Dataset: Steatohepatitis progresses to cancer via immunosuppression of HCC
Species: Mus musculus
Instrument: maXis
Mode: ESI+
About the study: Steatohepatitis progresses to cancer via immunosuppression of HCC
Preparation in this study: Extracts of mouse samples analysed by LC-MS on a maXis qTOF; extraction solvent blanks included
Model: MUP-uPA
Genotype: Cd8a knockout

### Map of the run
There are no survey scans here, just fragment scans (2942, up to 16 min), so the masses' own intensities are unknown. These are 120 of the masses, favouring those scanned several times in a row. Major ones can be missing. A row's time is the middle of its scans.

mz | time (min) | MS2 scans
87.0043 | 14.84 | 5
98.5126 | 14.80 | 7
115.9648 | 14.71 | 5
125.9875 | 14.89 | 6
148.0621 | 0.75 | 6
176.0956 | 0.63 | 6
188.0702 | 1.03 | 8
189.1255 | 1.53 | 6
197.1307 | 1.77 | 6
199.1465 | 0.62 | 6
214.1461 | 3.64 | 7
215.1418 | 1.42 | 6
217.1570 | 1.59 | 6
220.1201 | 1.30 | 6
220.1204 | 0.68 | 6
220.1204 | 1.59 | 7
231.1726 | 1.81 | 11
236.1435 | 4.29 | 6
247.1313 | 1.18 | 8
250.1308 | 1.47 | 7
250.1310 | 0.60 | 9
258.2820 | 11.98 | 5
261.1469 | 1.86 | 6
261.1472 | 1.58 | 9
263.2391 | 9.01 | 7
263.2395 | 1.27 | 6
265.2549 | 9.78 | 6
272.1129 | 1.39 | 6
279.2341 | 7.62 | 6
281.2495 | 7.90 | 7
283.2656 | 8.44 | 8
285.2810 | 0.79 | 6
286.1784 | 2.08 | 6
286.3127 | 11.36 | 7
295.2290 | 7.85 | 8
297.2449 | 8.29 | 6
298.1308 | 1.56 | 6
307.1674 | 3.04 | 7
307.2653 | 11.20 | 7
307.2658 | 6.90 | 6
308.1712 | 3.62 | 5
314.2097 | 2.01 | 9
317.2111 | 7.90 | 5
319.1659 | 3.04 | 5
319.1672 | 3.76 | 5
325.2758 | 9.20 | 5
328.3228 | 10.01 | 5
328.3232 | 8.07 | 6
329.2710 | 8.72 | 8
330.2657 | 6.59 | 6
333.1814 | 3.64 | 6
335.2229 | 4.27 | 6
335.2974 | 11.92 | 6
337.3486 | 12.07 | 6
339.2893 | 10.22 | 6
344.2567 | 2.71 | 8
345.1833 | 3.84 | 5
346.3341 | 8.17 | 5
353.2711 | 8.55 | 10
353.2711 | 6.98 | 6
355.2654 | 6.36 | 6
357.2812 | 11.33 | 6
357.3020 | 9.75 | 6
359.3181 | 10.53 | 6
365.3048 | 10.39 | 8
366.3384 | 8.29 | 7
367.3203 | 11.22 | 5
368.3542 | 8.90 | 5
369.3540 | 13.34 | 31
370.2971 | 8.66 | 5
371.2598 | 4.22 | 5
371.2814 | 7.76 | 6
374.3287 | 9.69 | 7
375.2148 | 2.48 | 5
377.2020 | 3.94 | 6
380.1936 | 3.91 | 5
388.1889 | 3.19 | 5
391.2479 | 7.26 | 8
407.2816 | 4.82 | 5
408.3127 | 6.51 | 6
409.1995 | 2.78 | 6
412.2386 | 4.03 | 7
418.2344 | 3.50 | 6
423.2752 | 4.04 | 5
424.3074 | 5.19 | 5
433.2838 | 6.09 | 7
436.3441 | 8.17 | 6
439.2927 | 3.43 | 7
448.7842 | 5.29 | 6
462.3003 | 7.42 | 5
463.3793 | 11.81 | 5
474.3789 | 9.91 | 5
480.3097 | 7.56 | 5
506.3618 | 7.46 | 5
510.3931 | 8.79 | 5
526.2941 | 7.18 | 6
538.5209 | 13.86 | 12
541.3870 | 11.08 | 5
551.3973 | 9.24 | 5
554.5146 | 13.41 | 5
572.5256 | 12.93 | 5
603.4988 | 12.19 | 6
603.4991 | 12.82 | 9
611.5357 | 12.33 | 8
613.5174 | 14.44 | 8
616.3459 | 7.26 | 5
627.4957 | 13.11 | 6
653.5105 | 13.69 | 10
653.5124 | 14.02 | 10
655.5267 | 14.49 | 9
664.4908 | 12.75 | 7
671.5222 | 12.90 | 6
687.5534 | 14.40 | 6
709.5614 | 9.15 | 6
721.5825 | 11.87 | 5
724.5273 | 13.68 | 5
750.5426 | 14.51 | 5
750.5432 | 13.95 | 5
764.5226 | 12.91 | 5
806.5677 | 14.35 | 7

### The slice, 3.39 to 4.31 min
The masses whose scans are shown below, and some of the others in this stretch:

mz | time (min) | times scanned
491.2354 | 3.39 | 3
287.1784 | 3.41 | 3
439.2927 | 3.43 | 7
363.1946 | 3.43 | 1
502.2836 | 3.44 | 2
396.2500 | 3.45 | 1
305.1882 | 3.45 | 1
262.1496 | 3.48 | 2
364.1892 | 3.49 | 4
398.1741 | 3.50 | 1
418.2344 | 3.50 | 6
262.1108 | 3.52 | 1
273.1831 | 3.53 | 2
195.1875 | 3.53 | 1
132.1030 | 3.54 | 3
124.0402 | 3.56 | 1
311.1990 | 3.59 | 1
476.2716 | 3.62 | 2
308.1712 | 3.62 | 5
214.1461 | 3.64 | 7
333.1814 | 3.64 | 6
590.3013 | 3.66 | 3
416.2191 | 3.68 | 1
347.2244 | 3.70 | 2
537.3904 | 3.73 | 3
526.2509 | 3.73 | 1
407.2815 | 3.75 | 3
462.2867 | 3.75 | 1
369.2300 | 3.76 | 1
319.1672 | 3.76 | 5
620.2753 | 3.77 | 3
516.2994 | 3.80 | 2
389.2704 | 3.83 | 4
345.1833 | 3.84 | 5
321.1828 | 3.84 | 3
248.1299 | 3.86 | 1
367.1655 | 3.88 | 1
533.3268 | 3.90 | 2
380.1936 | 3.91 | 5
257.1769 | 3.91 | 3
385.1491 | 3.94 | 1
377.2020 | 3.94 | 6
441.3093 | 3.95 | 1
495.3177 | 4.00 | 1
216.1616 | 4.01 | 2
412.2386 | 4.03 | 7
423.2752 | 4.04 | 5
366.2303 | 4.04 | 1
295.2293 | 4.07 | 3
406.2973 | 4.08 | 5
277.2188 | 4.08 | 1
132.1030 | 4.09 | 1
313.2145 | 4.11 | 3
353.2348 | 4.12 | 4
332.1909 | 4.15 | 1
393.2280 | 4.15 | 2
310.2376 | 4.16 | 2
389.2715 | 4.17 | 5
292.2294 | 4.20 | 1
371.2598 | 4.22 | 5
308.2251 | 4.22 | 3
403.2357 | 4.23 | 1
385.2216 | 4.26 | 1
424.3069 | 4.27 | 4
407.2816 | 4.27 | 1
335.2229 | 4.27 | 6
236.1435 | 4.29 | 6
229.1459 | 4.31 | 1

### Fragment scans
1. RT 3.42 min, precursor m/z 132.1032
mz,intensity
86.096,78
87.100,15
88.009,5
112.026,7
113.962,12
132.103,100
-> Tentatively Leucine, CC(C)CC(N)C(=O)O or a related isomer (C6H13NO2, [M+H]+). (p = 0.61). Class: Carboxylic acids and derivatives.
Annotated peaks:
- 86.096: C5H12N+ (loss of CH2O2)
- 132.103: precursor

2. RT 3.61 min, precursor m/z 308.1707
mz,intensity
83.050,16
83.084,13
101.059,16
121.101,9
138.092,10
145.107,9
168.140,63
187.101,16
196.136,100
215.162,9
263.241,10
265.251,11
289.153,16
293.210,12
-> Ranked ion formulas (unconfirmed): C13H26NO7+ 0.34; C17H26NO2S+ 0.08. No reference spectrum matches.

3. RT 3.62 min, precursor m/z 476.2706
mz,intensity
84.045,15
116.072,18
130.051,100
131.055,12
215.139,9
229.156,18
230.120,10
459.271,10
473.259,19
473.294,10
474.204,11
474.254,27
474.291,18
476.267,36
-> Small ions: 116.072 C5H10NO2+. No confident formula. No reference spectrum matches.

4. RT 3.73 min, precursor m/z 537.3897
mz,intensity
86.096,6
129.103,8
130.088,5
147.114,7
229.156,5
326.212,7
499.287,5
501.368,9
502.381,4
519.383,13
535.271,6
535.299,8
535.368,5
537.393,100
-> C30H53N2O6+; most likely C30H52N2O6 as [M+H]+. No structure assigned. (p = 0.89). Class: Steroids and steroid derivatives. This scan alone may not settle the call.
Annotated peaks:
- 86.096: C5H12N+
- 129.103: C6H13N2O+
- 130.088: C6H12NO2+
- 147.114: C6H15N2O2+
- 229.156: C11H21N2O3+
- 501.368: C30H49N2O4+ (loss of 2 H2O)
- 519.383: C30H51N2O5+ (loss of H2O)
- 537.393: precursor

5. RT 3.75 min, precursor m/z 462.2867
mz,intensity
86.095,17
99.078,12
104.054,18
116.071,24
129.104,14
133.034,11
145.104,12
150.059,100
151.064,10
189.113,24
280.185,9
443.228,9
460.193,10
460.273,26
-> Small ions: 116.071 C5H10NO2+, 86.095 C5H12N+. Possible markers: 86.095 (leucine or isoleucine immonium). No confident formula. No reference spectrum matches.

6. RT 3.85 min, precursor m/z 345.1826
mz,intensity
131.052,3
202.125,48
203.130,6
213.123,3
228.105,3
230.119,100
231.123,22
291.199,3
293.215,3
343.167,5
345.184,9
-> C19H25N2O4+; most likely C19H24N2O4 as [M+H]+. No structure assigned. (p = 0.73).
Ranked candidates for C19H24N2O4 [M+H]+:
- CC(C)C(NC(=O)C=Cc1ccccc1)C(=O)N1CCCC1C(=O)O, p=0.16
- O=C(O)C1CCCN1C(=O)C1CCCN1C(=O)CCc1ccccc1 (in silico), p=0.07
- something else, p=0.77
Annotated peaks:
- 202.125: C13H16NO+
- 230.119: C14H16NO2+
- 345.184: precursor

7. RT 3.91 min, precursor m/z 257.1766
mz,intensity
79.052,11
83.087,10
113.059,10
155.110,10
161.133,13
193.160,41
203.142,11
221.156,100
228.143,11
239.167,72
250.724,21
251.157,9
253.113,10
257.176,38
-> Ion formula probably C14H25O4+. (p = 0.59).
Annotated peaks:
- 83.087: C6H11+
- 113.059: C6H9O2+
- 161.133: C12H17+
- 193.160: C13H21O+ (loss of CH2O2 + H2O)
- 203.142: C14H19O+ (loss of 3 H2O)
- 221.156: C14H21O2+ (loss of 2 H2O)
- 239.167: C14H23O3+ (loss of H2O)
- 257.176: precursor

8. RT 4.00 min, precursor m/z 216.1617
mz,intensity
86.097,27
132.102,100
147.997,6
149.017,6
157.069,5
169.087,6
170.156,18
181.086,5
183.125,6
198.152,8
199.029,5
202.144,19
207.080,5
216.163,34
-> C11H22NO3+; most likely C11H21NO3 as [M+H]+. No structure assigned. (p = 0.84). Class: Carboxylic acids and derivatives.
Annotated peaks:
- 86.097: C5H12N+
- 132.102: C6H14NO2+ (loss of C5H8O)
- 170.156: C10H20NO+ (loss of CH2O2)
- 198.152: C11H20NO2+ (loss of H2O)
- 202.144: C10H20NO3+ (loss of CH2)

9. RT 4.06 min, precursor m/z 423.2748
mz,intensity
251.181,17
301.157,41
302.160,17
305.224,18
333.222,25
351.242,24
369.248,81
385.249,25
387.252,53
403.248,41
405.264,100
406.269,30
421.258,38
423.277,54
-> Losses from the precursor: H2O to 405.264, 2 H2O to 387.252. No confident formula. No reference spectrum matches.

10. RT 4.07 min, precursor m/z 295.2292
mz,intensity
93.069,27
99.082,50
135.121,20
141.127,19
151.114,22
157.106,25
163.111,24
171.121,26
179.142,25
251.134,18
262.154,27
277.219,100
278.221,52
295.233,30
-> Composition C18H31O3+; not identified further.

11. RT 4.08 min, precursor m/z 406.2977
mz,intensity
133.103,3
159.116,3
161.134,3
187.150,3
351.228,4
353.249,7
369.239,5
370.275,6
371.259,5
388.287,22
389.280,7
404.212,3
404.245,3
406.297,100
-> Ion formula probably C24H40NO4+. (p = 0.85).
Ranked candidates for C24H39NO4 [M+H]+:
- CC(CCC(=O)O)C1CCC2C3C(O)CC4CC(N)CCC4(C)C3CC(=O)C12C, p=0.05
- CC(CCC(=O)O)C1CCC2C3C(=NO)CC4CC(O)CCC4(C)C3CCC12C, p=0.04
- COC(=O)CCC=C1CCC2C3C(O)CC4CC(N)CCC4(C)C3CC(O)C12C, p=0.03
- something else, p=0.88
Annotated peaks:
- 133.103: C10H13+
- 159.116: C12H15+
- 161.134: C12H17+
- 187.150: C14H19+
- 353.249: C24H33O2+ (loss of 2 H2O + NH3)
- 370.275: C24H36NO2+ (loss of 2 H2O)
- 371.259: C24H35O3+ (loss of H2O + NH3)
- 388.287: C24H38NO3+ (loss of H2O)
- 406.297: precursor

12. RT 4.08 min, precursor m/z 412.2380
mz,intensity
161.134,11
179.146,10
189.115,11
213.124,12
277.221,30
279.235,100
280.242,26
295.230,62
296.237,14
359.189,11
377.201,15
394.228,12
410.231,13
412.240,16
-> Losses from the precursor: H2O to 394.228, H2O + NH3 to 377.201. No confident formula. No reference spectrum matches.

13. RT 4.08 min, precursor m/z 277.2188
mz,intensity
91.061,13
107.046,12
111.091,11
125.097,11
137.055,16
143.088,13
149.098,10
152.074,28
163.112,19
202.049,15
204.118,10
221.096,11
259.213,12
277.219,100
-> No confident formula. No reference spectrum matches.

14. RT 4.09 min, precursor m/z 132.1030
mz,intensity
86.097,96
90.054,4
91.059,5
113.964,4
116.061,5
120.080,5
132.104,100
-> Tentatively Leucine, CC(C)CC(N)C(=O)O or a related isomer (C6H13NO2, [M+H]+). (p = 0.56). Class: Carboxylic acids and derivatives. This scan alone may not settle the call.
Annotated peaks:
- 86.097: C5H12N+ (loss of CH2O2)
- 90.054: C3H8NO2+ (loss of C3H6)
- 132.104: precursor

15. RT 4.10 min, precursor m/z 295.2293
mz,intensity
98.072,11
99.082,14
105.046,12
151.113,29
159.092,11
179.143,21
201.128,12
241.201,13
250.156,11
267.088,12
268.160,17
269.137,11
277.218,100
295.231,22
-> Ion formula probably C18H31O3+. (p = 0.73).
Annotated peaks:
- 99.082: C6H11O+
- 151.113: C10H15O+
- 179.143: C12H19O+
- 277.218: C18H29O2+ (loss of H2O)
- 295.231: precursor

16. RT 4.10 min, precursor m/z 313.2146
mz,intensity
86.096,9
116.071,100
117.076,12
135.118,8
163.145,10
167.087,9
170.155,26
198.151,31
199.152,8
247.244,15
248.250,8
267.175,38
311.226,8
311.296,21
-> Ion formula probably C16H29N2O4+. (p = 0.58). Class: Carboxylic acids and derivatives.
Annotated peaks:
- 86.096: C5H12N+
- 116.071: C5H10NO2+
- 135.118: C10H15+
- 163.145: C7H19N2O2+
- 167.087: C13H11+
- 170.155: C10H20NO+
- 198.151: C11H20NO2+
- 267.175: C14H23N2O3+ (loss of C2H6O)

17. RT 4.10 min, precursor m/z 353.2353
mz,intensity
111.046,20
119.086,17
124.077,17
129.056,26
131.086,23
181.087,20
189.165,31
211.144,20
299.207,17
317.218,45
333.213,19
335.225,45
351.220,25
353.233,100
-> Losses from the precursor: H2O to 335.225, 3 H2O to 299.207. No confident formula. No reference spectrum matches.

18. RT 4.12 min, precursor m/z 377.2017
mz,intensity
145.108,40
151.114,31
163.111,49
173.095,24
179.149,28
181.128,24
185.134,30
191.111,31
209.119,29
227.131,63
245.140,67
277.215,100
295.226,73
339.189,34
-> Ranked ion formulas (unconfirmed): C19H29N4O2S+ 0.09. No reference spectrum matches.

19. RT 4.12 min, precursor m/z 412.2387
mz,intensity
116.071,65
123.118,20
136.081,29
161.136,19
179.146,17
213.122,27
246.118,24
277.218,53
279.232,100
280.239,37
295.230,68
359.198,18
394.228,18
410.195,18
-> Losses from the precursor: H2O to 394.228. Small ions: 123.118 C9H15+, 116.071 C5H10NO2+. No confident formula. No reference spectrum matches.

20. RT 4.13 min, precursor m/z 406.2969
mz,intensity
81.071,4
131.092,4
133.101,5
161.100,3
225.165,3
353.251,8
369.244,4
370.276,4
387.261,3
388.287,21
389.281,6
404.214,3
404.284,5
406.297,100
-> Ion formula probably C24H40NO4+. (p = 0.90).
Ranked candidates:
- CC(CCC(=O)O)C1CCC2C3C(O)CC4CC(N)CCC4(C)C3CC(=O)C12C as [M+H]+, p=0.05
- 3,12-Diketocholanic acid, CC(CCC(=O)O)C1CCC2C3CCC4CC(=O)CCC4(C)C3CC(=O)C12C as [M+NH4]+, p=0.03
- CC(CCC(=O)O)C1CCC2C3C(=NO)CC4CC(O)CCC4(C)C3CCC12C as [M+H]+, p=0.03
- something else, p=0.89
Annotated peaks:
- 81.071: C6H9+
- 133.101: C10H13+
- 353.251: C24H33O2+ (loss of 2 H2O + NH3)
- 370.276: C24H36NO2+ (loss of 2 H2O)
- 388.287: C24H38NO3+ (loss of H2O)
- 406.297: precursor

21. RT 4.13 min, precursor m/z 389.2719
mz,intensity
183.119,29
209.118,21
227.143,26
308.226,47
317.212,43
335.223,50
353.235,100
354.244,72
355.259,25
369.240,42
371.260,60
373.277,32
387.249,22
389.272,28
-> Composition C24H37O4+; not identified further. This scan alone may not settle the call.

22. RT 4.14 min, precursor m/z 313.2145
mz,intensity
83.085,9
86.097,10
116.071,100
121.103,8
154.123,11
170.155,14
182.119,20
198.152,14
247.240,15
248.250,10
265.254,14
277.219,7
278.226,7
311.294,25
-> C16H29N2O4+; most likely C16H28N2O4 as [M+H]+. No structure assigned. (p = 0.92). Class: Carboxylic acids and derivatives. This scan alone may not settle the call.
Annotated peaks:
- 83.085: C6H11+
- 86.097: C5H12N+
- 116.071: C5H10NO2+
- 121.103: C9H13+
- 154.123: C9H16NO+
- 170.155: C10H20NO+
- 182.119: C10H16NO2+

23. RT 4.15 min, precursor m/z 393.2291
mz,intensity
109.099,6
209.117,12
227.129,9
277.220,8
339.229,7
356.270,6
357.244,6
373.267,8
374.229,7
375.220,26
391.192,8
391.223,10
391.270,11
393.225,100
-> Ion formula probably C20H34NaO6+. This scan alone may not settle the call.

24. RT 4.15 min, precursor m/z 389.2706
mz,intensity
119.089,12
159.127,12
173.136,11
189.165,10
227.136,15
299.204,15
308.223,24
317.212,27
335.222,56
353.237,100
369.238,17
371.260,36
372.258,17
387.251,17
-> Composition C24H37O4+; not identified further. This scan alone may not settle the call.

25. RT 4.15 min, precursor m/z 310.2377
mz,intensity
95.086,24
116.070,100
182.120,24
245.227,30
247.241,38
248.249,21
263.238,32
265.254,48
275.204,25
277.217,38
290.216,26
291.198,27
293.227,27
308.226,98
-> Ion formula probably C18H32NO3+.

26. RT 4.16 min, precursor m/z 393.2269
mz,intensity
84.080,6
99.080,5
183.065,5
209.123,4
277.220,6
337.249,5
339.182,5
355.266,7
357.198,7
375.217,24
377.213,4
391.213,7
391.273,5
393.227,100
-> Losses from the precursor: H2O to 375.217. Small ions: 84.080 C5H10N+. Possible markers: 84.080 (lysine or pipecolate immonium). No confident formula. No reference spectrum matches.

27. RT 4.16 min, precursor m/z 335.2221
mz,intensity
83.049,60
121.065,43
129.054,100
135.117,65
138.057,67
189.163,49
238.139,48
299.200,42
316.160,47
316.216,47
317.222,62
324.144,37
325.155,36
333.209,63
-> Composition C20H31O4+; not identified further.

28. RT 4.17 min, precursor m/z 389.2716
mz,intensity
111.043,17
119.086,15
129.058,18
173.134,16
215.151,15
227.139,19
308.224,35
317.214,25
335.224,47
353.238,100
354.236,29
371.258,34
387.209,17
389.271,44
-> Composition C24H37O4+; not identified further. This scan alone may not settle the call.

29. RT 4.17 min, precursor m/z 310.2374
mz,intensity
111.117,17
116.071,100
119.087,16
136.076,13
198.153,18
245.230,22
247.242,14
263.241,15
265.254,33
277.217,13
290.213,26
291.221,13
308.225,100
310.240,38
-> Ion formula probably C18H32NO3+.

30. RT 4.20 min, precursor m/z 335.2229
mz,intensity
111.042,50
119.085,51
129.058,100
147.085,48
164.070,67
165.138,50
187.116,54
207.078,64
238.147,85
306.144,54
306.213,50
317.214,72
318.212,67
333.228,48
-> Ion formula probably C20H31O4+. Much of the strong signal is not assigned to this ion.

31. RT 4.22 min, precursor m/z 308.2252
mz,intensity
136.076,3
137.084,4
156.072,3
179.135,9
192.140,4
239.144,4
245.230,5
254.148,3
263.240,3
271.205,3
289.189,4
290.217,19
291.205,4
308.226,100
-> Composition C18H30NO3+; not identified further. This scan alone may not settle the call.

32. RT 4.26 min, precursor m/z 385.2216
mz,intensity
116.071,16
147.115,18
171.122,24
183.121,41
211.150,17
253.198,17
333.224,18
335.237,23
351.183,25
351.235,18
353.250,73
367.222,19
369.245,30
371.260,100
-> Losses from the precursor: H2S to 351.235. Small ions: 116.071 C5H10NO2+. No confident formula. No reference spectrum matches.

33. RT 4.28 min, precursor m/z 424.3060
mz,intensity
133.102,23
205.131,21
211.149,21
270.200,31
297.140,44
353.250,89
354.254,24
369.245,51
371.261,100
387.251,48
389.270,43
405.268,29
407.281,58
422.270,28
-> Composition C24H42NO5+; not identified further. (p = 0.98). Class: Steroids and steroid derivatives.
Annotated peaks:
- 133.102: C10H13+
- 211.149: C16H19+
- 353.250: C24H33O2+
- 371.261: C24H35O3+ (loss of 2 H2O + NH3)
- 389.270: C24H37O4+ (loss of H2O + NH3)
- 407.281: C24H39O5+ (loss of NH3)

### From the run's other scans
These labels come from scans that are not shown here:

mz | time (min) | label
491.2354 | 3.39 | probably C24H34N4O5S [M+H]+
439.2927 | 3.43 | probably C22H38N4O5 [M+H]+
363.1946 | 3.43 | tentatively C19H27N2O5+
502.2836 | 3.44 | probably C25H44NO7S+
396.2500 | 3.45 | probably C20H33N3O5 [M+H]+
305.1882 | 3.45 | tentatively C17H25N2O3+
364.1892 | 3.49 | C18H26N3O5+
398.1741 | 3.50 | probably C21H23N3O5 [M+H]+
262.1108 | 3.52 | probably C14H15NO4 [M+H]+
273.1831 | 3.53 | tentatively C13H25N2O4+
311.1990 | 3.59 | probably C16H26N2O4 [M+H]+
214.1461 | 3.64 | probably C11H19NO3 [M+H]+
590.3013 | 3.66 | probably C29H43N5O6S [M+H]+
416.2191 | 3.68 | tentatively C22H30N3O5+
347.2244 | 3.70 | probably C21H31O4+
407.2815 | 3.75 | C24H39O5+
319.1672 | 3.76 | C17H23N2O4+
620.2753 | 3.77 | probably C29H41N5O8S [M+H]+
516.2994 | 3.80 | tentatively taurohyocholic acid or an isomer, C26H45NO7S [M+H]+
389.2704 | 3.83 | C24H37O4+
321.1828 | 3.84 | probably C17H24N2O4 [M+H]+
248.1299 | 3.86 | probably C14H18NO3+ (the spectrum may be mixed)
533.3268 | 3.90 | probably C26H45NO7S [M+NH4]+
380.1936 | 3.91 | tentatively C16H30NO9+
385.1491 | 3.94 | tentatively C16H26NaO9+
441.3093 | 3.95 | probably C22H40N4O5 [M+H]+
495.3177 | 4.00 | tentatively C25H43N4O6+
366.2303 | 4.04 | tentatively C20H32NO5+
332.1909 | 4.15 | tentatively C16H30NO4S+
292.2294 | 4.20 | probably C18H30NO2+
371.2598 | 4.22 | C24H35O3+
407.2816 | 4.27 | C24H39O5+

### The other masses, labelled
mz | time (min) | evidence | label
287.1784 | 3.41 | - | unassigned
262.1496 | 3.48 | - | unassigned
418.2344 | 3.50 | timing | probably [M+Na]+ of the molecule that gives 396.2500 (C20H33N3O5)
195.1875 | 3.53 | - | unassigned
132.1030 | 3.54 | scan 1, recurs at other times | tentatively Leucine or an isomer, C6H13NO2 [M+H]+ (perhaps background, or a peak's tail)
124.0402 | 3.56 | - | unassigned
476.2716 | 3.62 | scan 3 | unassigned
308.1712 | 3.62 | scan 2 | unassigned
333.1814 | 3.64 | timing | probably [M+Na]+ of the molecule that gives 311.1990 (C16H26N2O4)
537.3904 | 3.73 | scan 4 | probably C30H52N2O6 [M+H]+
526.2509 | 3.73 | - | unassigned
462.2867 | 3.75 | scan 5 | unassigned
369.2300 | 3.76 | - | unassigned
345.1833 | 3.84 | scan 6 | probably C19H24N2O4 [M+H]+
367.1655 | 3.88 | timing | probably [M+Na]+ of the molecule that gives 345.1833 (C19H24N2O4)
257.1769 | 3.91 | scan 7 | tentatively C14H25O4+
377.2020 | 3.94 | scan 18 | unassigned
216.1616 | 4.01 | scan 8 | probably C11H21NO3 [M+H]+
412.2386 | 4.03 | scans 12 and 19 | unassigned
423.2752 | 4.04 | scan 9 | unassigned
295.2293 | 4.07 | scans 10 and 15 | probably C18H31O3+
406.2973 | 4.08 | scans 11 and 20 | tentatively C24H40NO4+
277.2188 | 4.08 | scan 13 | unassigned
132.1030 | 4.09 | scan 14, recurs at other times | tentatively Leucine or an isomer, C6H13NO2 [M+H]+ (perhaps background, or a peak's tail)
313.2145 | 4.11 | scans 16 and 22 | probably C16H28N2O4 [M+H]+
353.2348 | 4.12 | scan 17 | unassigned
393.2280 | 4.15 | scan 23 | tentatively C20H34NaO6+
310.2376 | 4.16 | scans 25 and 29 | tentatively C18H32NO3+
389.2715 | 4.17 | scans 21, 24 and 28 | probably C24H37O4+
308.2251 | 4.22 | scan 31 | probably C18H30NO3+
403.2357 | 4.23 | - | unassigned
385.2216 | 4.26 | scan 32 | unassigned
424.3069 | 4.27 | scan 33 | C24H42NO5+
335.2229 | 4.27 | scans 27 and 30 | probably C20H31O4+
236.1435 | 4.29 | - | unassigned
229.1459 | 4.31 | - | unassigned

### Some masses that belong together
- At 3.45 min, 2 masses probably come from one molecule, C20H33N3O5: 396.2500 [M+H]+ and 418.2344 [M+Na]+.
- At 3.59 min, 2 masses probably come from one molecule, C16H26N2O4: 311.1990 [M+H]+ and 333.1814 [M+Na]+.
- At 3.84 min, 2 masses probably come from one molecule, C19H24N2O4: 345.1833 [M+H]+ and 367.1655 [M+Na]+.